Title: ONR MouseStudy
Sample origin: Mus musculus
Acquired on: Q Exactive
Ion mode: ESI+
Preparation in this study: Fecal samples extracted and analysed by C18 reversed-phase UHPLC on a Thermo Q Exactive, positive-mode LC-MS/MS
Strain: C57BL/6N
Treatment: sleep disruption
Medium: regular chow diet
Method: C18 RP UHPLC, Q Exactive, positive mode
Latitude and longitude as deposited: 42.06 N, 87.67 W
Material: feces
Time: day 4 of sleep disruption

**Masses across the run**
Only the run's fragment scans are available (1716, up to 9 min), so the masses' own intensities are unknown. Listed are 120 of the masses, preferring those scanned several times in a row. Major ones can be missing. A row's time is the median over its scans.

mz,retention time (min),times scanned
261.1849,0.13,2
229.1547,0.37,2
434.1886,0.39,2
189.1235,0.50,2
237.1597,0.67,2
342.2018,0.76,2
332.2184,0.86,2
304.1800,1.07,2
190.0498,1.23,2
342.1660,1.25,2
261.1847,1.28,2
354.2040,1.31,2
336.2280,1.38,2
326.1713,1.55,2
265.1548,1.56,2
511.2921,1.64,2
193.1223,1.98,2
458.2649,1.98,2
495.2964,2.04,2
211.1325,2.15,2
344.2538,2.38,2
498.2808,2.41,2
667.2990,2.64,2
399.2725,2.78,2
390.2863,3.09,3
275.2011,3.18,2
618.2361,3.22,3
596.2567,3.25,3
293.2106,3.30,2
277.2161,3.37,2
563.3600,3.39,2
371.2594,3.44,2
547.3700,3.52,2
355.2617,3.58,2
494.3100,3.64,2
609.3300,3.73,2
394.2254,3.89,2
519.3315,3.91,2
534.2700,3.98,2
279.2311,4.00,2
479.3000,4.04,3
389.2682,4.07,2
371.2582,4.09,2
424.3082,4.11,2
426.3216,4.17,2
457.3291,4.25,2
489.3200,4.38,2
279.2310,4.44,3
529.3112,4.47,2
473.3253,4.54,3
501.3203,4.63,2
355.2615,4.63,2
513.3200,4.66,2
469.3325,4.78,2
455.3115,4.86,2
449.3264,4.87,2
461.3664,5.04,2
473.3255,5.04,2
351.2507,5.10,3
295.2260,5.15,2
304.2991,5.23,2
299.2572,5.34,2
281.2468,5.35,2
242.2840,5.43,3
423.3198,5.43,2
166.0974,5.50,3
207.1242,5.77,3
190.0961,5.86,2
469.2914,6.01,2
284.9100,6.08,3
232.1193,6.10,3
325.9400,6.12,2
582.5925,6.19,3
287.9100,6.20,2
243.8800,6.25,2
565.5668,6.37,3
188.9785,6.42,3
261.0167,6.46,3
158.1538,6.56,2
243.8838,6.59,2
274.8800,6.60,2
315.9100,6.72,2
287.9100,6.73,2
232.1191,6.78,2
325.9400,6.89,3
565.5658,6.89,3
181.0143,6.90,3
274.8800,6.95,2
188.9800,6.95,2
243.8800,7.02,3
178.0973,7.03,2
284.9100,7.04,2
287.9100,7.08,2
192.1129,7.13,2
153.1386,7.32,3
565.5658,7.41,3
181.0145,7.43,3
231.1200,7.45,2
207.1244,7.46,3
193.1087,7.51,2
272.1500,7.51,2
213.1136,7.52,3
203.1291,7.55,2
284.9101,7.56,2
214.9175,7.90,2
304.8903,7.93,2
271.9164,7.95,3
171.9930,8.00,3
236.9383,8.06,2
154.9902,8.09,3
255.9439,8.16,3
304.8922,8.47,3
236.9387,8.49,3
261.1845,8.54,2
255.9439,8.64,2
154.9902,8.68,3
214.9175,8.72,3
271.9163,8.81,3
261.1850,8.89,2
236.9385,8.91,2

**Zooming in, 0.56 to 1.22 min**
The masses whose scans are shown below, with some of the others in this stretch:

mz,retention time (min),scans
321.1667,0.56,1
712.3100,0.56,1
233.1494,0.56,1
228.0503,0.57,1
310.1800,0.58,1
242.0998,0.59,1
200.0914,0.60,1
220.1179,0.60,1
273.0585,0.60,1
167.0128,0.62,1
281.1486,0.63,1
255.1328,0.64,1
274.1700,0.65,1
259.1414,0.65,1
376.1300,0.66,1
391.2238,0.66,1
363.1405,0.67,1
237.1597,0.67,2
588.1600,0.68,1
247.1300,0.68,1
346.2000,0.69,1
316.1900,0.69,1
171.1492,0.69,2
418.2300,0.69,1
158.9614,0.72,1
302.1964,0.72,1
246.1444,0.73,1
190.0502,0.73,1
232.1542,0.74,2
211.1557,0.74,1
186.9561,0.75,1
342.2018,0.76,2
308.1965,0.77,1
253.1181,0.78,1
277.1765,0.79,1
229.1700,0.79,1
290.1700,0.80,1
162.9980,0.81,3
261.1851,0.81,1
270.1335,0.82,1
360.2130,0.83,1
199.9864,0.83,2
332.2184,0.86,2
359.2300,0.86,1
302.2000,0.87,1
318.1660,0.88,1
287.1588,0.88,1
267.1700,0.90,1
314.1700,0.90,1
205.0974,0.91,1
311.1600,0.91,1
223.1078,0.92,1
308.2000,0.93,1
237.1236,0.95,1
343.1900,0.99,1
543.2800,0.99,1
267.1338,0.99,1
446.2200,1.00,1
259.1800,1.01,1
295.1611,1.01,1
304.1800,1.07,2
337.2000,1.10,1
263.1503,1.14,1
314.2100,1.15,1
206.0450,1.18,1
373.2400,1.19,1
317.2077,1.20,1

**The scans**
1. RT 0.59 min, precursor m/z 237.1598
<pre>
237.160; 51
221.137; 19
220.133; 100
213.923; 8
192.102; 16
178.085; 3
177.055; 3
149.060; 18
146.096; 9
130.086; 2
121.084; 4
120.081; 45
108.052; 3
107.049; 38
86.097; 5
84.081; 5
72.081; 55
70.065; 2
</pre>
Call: Tentatively N-(4-aminobutyl)-3-(4-hydroxyphenyl)propanimidic acid, NCCCCNC(=O)CCc1ccc(O)cc1 (C13H20N2O2, [M+H]+). Estimated probability 0.64.
Fragment ions: 72.081: C4H10N+ | 84.081: C5H10N+ | 86.097: C5H12N+ | 107.049: C7H7O+ | 120.081: C8H10N+ | 146.096: C10H12N+ | 149.060: C9H9O2+ | 192.102: C11H14NO2+ | 220.133: C13H18NO2+ | 237.160: C13H21N2O2+ (precursor)
Possible structures for C13H20N2O2 [M+H]+ (probability): N-(4-aminobutyl)-3-(4-hydroxyphenyl)propanimidic acid, NCCCCNC(=O)CCc1ccc(O)cc1: 0.64 | N-(4-aminobutyl)-3-(2-hydroxyphenyl)propanamide, NCCCCNC(=O)CCc1ccccc1O: 0.05 | not listed: 0.31

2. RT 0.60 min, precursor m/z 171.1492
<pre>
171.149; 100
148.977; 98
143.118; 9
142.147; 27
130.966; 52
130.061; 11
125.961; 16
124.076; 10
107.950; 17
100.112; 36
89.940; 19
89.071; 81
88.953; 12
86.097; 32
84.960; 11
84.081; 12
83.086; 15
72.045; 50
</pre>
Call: Ion C9H19N2O+, likely [M+H]+ of C9H18N2O; structure open. Estimated probability 0.88.
Fragment ions: 72.045: C3H6NO+ | 83.086: C6H11+ | 84.081: C5H10N+ | 86.097: C5H12N+ | 89.071: C3H9N2O+ | 100.112: C6H14N+ | 143.118: C7H15N2O+ | 171.149: C9H19N2O+ (precursor)
Possible structures for C9H18N2O [M+H]+ (probability): 3-Cyclohexyl-1,1-dimethylurea, CN(C)C(=O)NC1CCCCC1: 0.13 | 1-Cyclohexyl-3-ethylurea, CCNC(=O)NC1CCCCC1: 0.03 | not listed: 0.84

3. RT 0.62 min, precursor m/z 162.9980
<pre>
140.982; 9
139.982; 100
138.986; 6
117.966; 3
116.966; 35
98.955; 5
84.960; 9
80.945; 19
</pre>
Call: Reads as inorganic or metal-containing ion. Estimated probability 0.80.

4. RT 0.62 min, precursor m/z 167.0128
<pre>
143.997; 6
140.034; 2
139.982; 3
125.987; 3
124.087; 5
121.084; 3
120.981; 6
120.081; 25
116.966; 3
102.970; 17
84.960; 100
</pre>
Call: Probably not a sample metabolite as such: calcium adduct ion, CaC5H7N2O2+. Estimated probability 0.86.

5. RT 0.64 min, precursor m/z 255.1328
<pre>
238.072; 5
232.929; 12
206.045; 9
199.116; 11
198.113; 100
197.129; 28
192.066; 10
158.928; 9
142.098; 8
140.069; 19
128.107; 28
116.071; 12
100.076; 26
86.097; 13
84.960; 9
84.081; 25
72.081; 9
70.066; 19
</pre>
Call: Best ion formula, uncertain: C10H20N2NaO4+. The call may need more than this one scan. Estimated probability 0.74.
Fragment ions: 70.066: C4H8N+ | 72.081: C4H10N+ | 84.081: C5H10N+ | 86.097: C5H12N+ | 100.076: C5H10NO+ | 116.071: C5H10NO2+ | 128.107: C7H14NO+ | 140.069: C5H11NNaO2+ | 197.129: C10H17N2O2+ | 198.113: C10H16NO3+

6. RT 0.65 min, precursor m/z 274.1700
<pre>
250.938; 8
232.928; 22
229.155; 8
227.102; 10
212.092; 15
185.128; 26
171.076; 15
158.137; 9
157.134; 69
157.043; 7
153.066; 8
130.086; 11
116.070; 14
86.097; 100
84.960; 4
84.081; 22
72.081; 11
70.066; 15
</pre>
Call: Small ions: 86.097 C5H12N+, 84.081 C5H10N+, 72.081 C4H10N+, 70.066 C4H8N+. Often a marker: 86.097 (leucine or isoleucine immonium), 84.081 (lysine or pipecolate immonium), 70.066 (proline immonium); isomers are possible.

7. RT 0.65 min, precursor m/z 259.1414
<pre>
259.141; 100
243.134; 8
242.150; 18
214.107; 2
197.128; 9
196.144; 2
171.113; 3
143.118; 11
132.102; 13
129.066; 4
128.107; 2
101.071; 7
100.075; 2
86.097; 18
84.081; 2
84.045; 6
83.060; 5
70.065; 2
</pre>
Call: Appears at about the same time as scan 1, and together they fit one molecule, C13H20N2O2, as [M+H]+ there and [M+Na]+ here. Tentatively N-(4-aminobutyl)-3-(4-hydroxyphenyl)propanimidic acid, NCCCCNC(=O)CCc1ccc(O)cc1 (C13H20N2O2, [M+Na]+). Another ion of the same compound would help confirm this. Estimated probability 0.57.
Fragment ions: 70.065: C4H8N+ | 83.060: C4H7N2+ | 84.045: C4H6NO+ | 84.081: C5H10N+ | 86.097: C5H12N+ | 100.075: C5H10NO+ | 101.071: C4H9N2O+ | 128.107: C7H14NO+ | 129.066: C5H9N2O2+ | 132.102: C6H14NO2+ | 143.118: C7H15N2O+ | 171.113: C8H15N2O2+ | 197.128: C10H17N2O2+ | 214.107: C11H15N2NaO+• | 259.141: C13H20N2NaO2+ (precursor)

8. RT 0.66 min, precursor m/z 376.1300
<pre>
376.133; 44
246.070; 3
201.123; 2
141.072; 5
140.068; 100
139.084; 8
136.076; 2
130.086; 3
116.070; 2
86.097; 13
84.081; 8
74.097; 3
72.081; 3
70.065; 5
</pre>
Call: Small ions: 86.097 C5H12N+, 84.081 C5H10N+.

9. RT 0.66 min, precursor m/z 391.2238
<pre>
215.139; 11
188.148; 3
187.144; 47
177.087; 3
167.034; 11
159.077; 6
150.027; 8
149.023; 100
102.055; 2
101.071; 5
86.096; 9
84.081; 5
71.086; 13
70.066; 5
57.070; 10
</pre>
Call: Small ions: 101.071 C4H9N2O+, 86.096 C5H12N+, 84.081 C5H10N+, 71.086 C5H11+, 70.066 C4H8N+, 57.070 C4H9+. Candidate ion formulas, none certain: C21H31N2O5+ 0.15.

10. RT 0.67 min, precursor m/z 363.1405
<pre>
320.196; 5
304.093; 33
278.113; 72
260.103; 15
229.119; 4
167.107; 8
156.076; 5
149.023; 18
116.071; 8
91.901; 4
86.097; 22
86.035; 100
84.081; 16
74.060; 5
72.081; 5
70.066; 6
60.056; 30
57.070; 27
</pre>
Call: Small ions: 116.071 C5H10NO2+, 86.097 C5H12N+, 84.081 C5H10N+, 72.081 C4H10N+, 70.066 C4H8N+, 57.070 C4H9+. Often a marker: 86.097 (leucine or isoleucine immonium), 84.081 (lysine or pipecolate immonium); isomers are possible.

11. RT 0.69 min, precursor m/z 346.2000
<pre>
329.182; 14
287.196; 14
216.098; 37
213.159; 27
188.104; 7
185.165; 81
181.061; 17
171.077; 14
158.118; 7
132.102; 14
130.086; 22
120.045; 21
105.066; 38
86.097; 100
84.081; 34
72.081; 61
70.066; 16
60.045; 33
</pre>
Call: Ion C15H28N3O6+, likely [M+H]+ of C15H27N3O6; structure open. Estimated probability 0.97.
Fragment ions: 60.045: C2H6NO+ | 70.066: C4H8N+ | 72.081: C4H10N+ | 84.081: C5H10N+ | 86.097: C5H12N+ | 105.066: C3H9N2O2+ | 120.045: C7H6NO+ | 130.086: C6H12NO2+ | 132.102: C6H14NO2+ | 158.118: C8H16NO2+ | 171.077: C7H11N2O3+ | 181.061: C8H9N2O3+ | 185.165: C10H21N2O+ | 188.104: C7H14N3O3+ | 213.159: C11H21N2O2+ | 216.098: C8H14N3O4+ | 287.196: C14H27N2O4+
Possible structures for C15H27N3O6 [M+H]+ (probability): Val-Leu-Asp, CC(C)CC(NC(=O)C(N)C(C)C)C(=O)NC(CC(=O)O)C(=O)O: 0.11 | Val-Ile-Asp, CCC(C)C(NC(=O)C(N)C(C)C)C(=O)NC(CC(=O)O)C(=O)O: 0.05 | Leu-Val-Asp, CC(C)CC(N)C(=O)NC(C(=O)NC(CC(=O)O)C(=O)O)C(C)C: 0.03 | not listed: 0.81

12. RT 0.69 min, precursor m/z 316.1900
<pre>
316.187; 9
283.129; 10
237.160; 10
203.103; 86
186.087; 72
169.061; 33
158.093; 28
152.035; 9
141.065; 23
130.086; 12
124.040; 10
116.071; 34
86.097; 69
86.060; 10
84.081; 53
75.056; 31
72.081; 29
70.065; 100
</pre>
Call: Best ion formula, uncertain: C19H26NO3+. The call may need more than this one scan. Estimated probability 0.59.
Fragment ions: 70.065: C4H8N+ | 72.081: C4H10N+ | 84.081: C5H10N+ | 86.060: C4H8NO+ | 86.097: C5H12N+ | 116.071: C5H10NO2+ | 124.040: C6H6NO2+ | 130.086: C6H12NO2+ | 152.035: C7H6NO3+
Possible structures for C19H25NO3 [M+H]+ (probability): O=C(C=CC=CCCCCc1ccc(O)c(O)c1)N1CCCC1 (in silico): 0.10 | not listed: 0.90

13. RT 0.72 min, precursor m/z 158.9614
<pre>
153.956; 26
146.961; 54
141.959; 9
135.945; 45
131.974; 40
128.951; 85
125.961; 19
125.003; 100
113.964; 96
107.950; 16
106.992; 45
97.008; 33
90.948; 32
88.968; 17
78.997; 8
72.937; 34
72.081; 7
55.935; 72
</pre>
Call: Reads as salt cluster ion. Estimated probability 0.80.

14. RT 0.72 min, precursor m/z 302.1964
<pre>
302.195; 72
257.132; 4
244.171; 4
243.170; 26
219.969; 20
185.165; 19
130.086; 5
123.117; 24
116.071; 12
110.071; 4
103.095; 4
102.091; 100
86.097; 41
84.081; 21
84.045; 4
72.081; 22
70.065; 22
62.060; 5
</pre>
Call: Tentatively CC1(C)CC(OC(=O)CCC(=O)O)CC(C)(C)N1CCO (C15H27NO5, [M+H]+). A better scan would help confirm this. Estimated probability 0.58.
Fragment ions: 62.060: C2H8NO+ | 70.065: C4H8N+ | 72.081: C4H10N+ | 84.045: C4H6NO+ | 84.081: C5H10N+ | 86.097: C5H12N+ | 102.091: C5H12NO+ | 116.071: C5H10NO2+ | 123.117: C9H15+ | 130.086: C6H12NO2+ | 302.195: C15H28NO5+ (precursor)
Possible structures for C15H27NO5 [M+H]+ (probability): CC1(C)CC(OC(=O)CCC(=O)O)CC(C)(C)N1CCO: 0.58 | CC1(C)CC(O)CC(C)(C)N1CCOC(=O)CCC(=O)O: 0.04 | CCON1C(C)(C)CC(OC(=O)CCC(=O)O)CC1(C)C: 0.03 | CC(O)N1C(C)(C)CC(OC(=O)CCC(=O)O)CC1(C)C: 0.03 | not listed: 0.32

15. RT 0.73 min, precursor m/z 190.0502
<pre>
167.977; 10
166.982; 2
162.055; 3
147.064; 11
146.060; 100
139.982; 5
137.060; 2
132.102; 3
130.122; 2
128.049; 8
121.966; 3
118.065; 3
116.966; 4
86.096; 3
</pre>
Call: Ion C10H8NO3+, likely [M+H]+ of C10H7NO3; structure open. Estimated probability 0.87.
Fragment ions: 128.049: C9H6N+ | 146.060: C9H8NO+

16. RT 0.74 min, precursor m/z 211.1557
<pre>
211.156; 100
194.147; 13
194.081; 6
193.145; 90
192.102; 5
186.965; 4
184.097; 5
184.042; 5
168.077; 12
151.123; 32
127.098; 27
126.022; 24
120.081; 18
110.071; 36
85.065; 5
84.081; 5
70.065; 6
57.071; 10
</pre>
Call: Best ion formula, uncertain: C10H19N4O+. The call may need more than this one scan. Estimated probability 0.63.
Fragment ions: 57.071: C4H9+ | 70.065: C4H8N+ | 84.081: C5H10N+ | 85.065: C5H9O+ | 110.071: C5H8N3+ | 120.081: C8H10N+ | 127.098: C5H11N4+ | 151.123: C9H15N2+ | 193.145: C10H17N4+ | 211.156: C10H19N4O+ (precursor)

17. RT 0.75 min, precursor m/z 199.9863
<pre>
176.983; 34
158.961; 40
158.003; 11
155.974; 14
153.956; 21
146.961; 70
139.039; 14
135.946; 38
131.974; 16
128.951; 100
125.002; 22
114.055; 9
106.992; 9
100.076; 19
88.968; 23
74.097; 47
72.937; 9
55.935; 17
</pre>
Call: Reads as inorganic or metal-containing ion. Estimated probability 0.80.

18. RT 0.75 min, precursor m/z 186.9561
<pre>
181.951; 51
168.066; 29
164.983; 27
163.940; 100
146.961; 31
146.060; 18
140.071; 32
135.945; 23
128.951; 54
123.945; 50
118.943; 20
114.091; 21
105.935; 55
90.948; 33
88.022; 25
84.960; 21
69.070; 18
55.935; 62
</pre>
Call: Reads as inorganic or metal-containing ion. Estimated probability 0.80.

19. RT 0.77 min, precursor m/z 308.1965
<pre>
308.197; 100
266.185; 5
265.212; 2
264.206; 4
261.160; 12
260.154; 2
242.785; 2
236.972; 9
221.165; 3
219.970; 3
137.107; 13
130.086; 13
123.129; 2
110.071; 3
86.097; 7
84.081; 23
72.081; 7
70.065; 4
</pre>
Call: Best ion formula, uncertain: C16H26N3O3+. Estimated probability 0.66.
Fragment ions: 70.065: C4H8N+ | 72.081: C4H10N+ | 84.081: C5H10N+ | 86.097: C5H12N+ | 110.071: C5H8N3+ | 130.086: C6H12NO2+ | 137.107: C8H13N2+ | 221.165: C13H21N2O+ | 260.154: C15H20N2O2+• | 261.160: C15H21N2O2+ | 264.206: C15H26N3O+ | 266.185: C14H24N3O2+ | 308.197: C16H26N3O3+ (precursor)

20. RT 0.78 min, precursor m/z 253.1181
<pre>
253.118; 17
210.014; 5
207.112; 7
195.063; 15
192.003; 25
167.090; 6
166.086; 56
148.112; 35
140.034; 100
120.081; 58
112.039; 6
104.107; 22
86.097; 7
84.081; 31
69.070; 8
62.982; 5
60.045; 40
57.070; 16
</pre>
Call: [M+H]+ of C12H16N2O4; a weak lead is Ser-phe, NC(CO)C(=O)NC(Cc1ccccc1)C(=O)O or something close to it. Estimated probability 0.60.
Fragment ions: 57.070: C4H9+ | 60.045: C2H6NO+ | 69.070: C5H9+ | 84.081: C5H10N+ | 86.097: C5H12N+ | 112.039: C5H6NO2+ | 120.081: C8H10N+ | 140.034: C6H6NO3+ | 148.112: C10H14N+ | 166.086: C9H12NO2+ | 207.112: C11H15N2O2+ | 253.118: C12H17N2O4+ (precursor)

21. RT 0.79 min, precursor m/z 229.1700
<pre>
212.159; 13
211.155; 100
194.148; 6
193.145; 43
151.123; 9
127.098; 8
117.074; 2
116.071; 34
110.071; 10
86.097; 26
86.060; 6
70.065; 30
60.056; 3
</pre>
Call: Small ions: 151.123 C9H15N2+, 70.065 C4H8N+. Often a marker: 70.065 (proline immonium); isomers are possible.

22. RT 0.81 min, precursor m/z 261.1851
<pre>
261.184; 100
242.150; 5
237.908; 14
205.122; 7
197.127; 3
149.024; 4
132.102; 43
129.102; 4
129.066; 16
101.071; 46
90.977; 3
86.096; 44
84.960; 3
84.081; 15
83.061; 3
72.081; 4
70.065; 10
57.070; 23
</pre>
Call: Mass differences fit C4H8 to 205.122. Small ions: 86.096 C5H12N+, 84.081 C5H10N+, 83.061 C4H7N2+, 72.081 C4H10N+, 70.065 C4H8N+, 57.070 C4H9+. Often a marker: 86.096 (leucine or isoleucine immonium), 84.081 (lysine or pipecolate immonium), 70.065 (proline immonium); isomers are possible.

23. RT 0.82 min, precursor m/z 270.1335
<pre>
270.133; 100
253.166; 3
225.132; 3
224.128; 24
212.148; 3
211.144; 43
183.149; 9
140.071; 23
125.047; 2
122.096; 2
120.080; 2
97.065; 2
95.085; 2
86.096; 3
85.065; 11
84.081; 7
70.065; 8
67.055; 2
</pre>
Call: Ion C13H20NO5+, likely [M+H]+ of C13H19NO5; structure open. A better scan would help confirm this. Estimated probability 0.72.
Fragment ions: 67.055: C5H7+ | 70.065: C4H8N+ | 84.081: C5H10N+ | 85.065: C5H9O+ | 86.096: C5H12N+ | 120.080: C8H10N+ | 122.096: C8H12N+ | 140.071: C7H10NO2+ | 224.128: C12H18NO3+ | 270.133: C13H20NO5+ (precursor)

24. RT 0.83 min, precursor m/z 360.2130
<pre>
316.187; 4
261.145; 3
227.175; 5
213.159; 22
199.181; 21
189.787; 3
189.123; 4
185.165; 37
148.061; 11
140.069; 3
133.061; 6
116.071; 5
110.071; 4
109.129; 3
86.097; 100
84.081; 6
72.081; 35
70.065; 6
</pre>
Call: [M+H]+ of C16H29N3O6; a weak lead is Leu-Val-Glu, CC(C)CC(N)C(=O)NC(C(=O)NC(CCC(=O)O)C(=O)O)C(C)C or something close to it. Estimated probability 0.50.
Fragment ions: 70.065: C4H8N+ | 72.081: C4H10N+ | 84.081: C5H10N+ | 86.097: C5H12N+ | 110.071: C5H8N3+ | 116.071: C5H10NO2+ | 133.061: C4H9N2O3+ | 148.061: C5H10NO4+ | 185.165: C10H21N2O+ | 199.181: C11H23N2O+ | 213.159: C11H21N2O2+ | 227.175: C12H23N2O2+
Possible structures for C16H29N3O6 [M+H]+ (probability): Leu-Val-Glu, CC(C)CC(N)C(=O)NC(C(=O)NC(CCC(=O)O)C(=O)O)C(C)C: 0.08 | Val-Leu-Glu, CC(C)CC(NC(=O)C(N)C(C)C)C(=O)NC(CCC(=O)O)C(=O)O: 0.06 | not listed: 0.86

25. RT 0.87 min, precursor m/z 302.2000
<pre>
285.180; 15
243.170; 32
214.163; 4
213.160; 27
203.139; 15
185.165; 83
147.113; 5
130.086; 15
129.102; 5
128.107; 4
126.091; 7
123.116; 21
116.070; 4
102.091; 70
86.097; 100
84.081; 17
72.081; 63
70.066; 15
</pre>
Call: Small ions: 123.116 C9H15+, 86.097 C5H12N+, 84.081 C5H10N+, 72.081 C4H10N+, 70.066 C4H8N+. Often a marker: 86.097 (leucine or isoleucine immonium), 84.081 (lysine or pipecolate immonium); isomers are possible.

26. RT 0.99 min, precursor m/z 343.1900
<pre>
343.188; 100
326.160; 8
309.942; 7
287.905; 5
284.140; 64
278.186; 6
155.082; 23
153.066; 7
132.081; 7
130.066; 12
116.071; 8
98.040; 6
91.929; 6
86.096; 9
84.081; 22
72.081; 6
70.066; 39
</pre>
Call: Ion C17H23N6O2+, likely [M+H]+ of C17H22N6O2; structure open. Estimated probability 0.89.
Fragment ions: 70.066: C4H8N+ | 72.081: C4H10N+ | 84.081: C5H10N+ | 86.096: C5H12N+ | 116.071: C5H10NO2+ | 130.066: C9H8N+ | 132.081: C9H10N+ | 153.066: C7H9N2O2+ | 155.082: C7H11N2O2+ | 284.140: C16H18N3O2+ | 326.160: C17H20N5O2+ | 343.188: C17H23N6O2+ (precursor)
Possible structures for C17H22N6O2 [M+H]+ (probability): NC(N)=NCCCC1NC(=O)C(Cc2c[nH]c3ccccc23)NC1=O: 0.50 | not listed: 0.50

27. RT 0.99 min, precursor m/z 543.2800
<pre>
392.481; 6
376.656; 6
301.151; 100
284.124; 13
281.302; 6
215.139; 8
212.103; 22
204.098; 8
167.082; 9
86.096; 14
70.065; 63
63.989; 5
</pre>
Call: Ion C23H39N6O9+, likely [M+H]+ of C23H38N6O9; structure open. Estimated probability 0.88.
Fragment ions: 70.065: C4H8N+ | 86.096: C5H12N+ | 167.082: C8H11N2O2+ | 204.098: C7H14N3O4+ | 212.103: C9H14N3O3+ | 215.139: C10H19N2O3+ | 284.124: C12H18N3O5+

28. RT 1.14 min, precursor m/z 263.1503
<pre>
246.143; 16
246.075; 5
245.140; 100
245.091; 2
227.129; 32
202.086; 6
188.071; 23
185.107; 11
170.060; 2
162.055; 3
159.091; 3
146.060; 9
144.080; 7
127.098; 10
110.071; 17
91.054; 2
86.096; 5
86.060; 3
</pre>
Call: Mass differences fit H2O to 245.140, 2 H2O to 227.129. Candidate ion formulas, none certain: C13H19N4O2+ 0.78; C12H23O6+ 0.20. Top candidate: [M+H]+ of C13H18N4O2. Under C13H19N4O2+: assigned product ions: 245.140 C13H17N4O+, 227.129 C13H15N4+, 202.086 C12H12NO2+, 188.071 C11H10NO2+, 185.107 C12H13N2+, 146.060 C9H8NO+, 144.080 C10H10N+, 127.098 C5H11N4+, 110.071 C5H8N3+, 86.096 C5H12N+.

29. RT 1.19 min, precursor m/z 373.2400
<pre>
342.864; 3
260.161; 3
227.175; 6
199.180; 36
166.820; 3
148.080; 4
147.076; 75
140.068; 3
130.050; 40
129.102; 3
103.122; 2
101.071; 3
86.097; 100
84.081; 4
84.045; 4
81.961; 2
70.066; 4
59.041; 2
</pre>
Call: Small ions: 130.050 C5H8NO3+, 86.097 C5H12N+. Often a marker: 86.097 (leucine or isoleucine immonium); isomers are possible.

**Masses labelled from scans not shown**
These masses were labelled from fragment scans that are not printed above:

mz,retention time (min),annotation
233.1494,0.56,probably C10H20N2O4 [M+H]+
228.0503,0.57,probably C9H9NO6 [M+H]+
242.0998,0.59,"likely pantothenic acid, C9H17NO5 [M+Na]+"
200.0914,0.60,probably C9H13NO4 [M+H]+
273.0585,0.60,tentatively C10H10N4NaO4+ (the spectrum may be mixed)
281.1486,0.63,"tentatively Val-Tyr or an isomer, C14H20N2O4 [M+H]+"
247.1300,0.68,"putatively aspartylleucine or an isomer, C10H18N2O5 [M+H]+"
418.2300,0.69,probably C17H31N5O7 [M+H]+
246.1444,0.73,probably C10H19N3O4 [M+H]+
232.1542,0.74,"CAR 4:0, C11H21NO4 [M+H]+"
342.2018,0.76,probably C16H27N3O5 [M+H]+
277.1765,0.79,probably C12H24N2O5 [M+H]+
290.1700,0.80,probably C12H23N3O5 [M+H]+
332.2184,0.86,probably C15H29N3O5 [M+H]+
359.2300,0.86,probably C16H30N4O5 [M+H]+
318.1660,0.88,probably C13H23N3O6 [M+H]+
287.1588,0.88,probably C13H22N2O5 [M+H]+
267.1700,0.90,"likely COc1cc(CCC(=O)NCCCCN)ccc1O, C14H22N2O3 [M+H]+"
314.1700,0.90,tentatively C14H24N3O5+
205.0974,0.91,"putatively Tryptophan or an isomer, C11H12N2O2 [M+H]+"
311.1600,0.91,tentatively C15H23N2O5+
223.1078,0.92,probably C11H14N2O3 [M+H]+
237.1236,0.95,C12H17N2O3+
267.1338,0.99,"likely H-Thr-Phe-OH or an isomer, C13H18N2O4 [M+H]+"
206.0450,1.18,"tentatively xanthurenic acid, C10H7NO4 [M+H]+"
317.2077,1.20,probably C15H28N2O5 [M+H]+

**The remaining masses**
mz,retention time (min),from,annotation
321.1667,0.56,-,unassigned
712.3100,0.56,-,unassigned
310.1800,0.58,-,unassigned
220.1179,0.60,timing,probably [M+H]+ of the molecule that gives 242.0998 (likely pantothenic acid)
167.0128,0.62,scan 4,probably a calcium adduct ion
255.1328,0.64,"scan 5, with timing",probably [M+Na]+ of the molecule that gives 233.1494 (C10H20N2O4)
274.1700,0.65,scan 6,unassigned
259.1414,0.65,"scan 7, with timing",probably [M+Na]+ of the molecule that gives 237.1597 (C13H20N2O2)
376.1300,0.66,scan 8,unassigned
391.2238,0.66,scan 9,unassigned
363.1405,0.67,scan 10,unassigned
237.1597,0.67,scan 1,"tentatively N-(4-aminobutyl)-3-(4-hydroxyphenyl)propanimidic acid, C13H20N2O2 [M+H]+"
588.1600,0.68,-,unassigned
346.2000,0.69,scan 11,probably C15H27N3O6 [M+H]+
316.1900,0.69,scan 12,tentatively C19H26NO3+
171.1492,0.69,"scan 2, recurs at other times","probably C9H18N2O [M+H]+ (perhaps background, or a peak's tail)"
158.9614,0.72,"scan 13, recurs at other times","probably a salt cluster ion (perhaps background, or a peak's tail)"
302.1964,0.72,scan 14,"tentatively CC1(C)CC(OC(=O)CCC(=O)O)CC(C)(C)N1CCO, C15H27NO5 [M+H]+, usually a lab contaminant"
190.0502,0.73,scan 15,probably C10H7NO3 [M+H]+
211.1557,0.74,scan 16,tentatively C10H19N4O+
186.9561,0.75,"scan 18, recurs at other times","probably an inorganic or metal-containing ion (perhaps background, or a peak's tail)"
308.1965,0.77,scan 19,tentatively C16H26N3O3+
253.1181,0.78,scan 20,"tentatively Ser-phe or an isomer, C12H16N2O4 [M+H]+"
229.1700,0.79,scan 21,unassigned
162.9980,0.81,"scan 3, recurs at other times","probably an inorganic or metal-containing ion (perhaps background, or a peak's tail)"
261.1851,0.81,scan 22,unassigned
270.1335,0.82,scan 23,probably C13H19NO5 [M+H]+
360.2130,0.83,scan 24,"tentatively Leu-Val-Glu or an isomer, C16H29N3O6 [M+H]+"
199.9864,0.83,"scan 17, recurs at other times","probably an inorganic or metal-containing ion (perhaps background, or a peak's tail)"
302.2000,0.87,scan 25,unassigned
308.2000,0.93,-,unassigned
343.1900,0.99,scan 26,probably C17H22N6O2 [M+H]+
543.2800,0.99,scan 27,probably C23H38N6O9 [M+H]+
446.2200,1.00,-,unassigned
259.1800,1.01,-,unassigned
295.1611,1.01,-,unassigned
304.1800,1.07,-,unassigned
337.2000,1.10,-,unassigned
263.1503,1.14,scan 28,unassigned
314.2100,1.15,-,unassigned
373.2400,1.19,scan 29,unassigned

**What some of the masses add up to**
- At 0.56 min, 2 masses probably come from one molecule, C10H20N2O4: 233.1494 [M+H]+ and 255.1328 [M+Na]+.
- At 0.59 min, 2 masses probably come from one molecule, likely pantothenic acid (C9H17NO5): 242.0998 [M+Na]+ and 220.1179 [M+H]+.
- At 0.67 min, 2 masses probably come from one molecule, tentatively N-(4-aminobutyl)-3-(4-hydroxyphenyl)propanimidic acid (C13H20N2O2): 237.1597 [M+H]+ and 259.1414 [M+Na]+.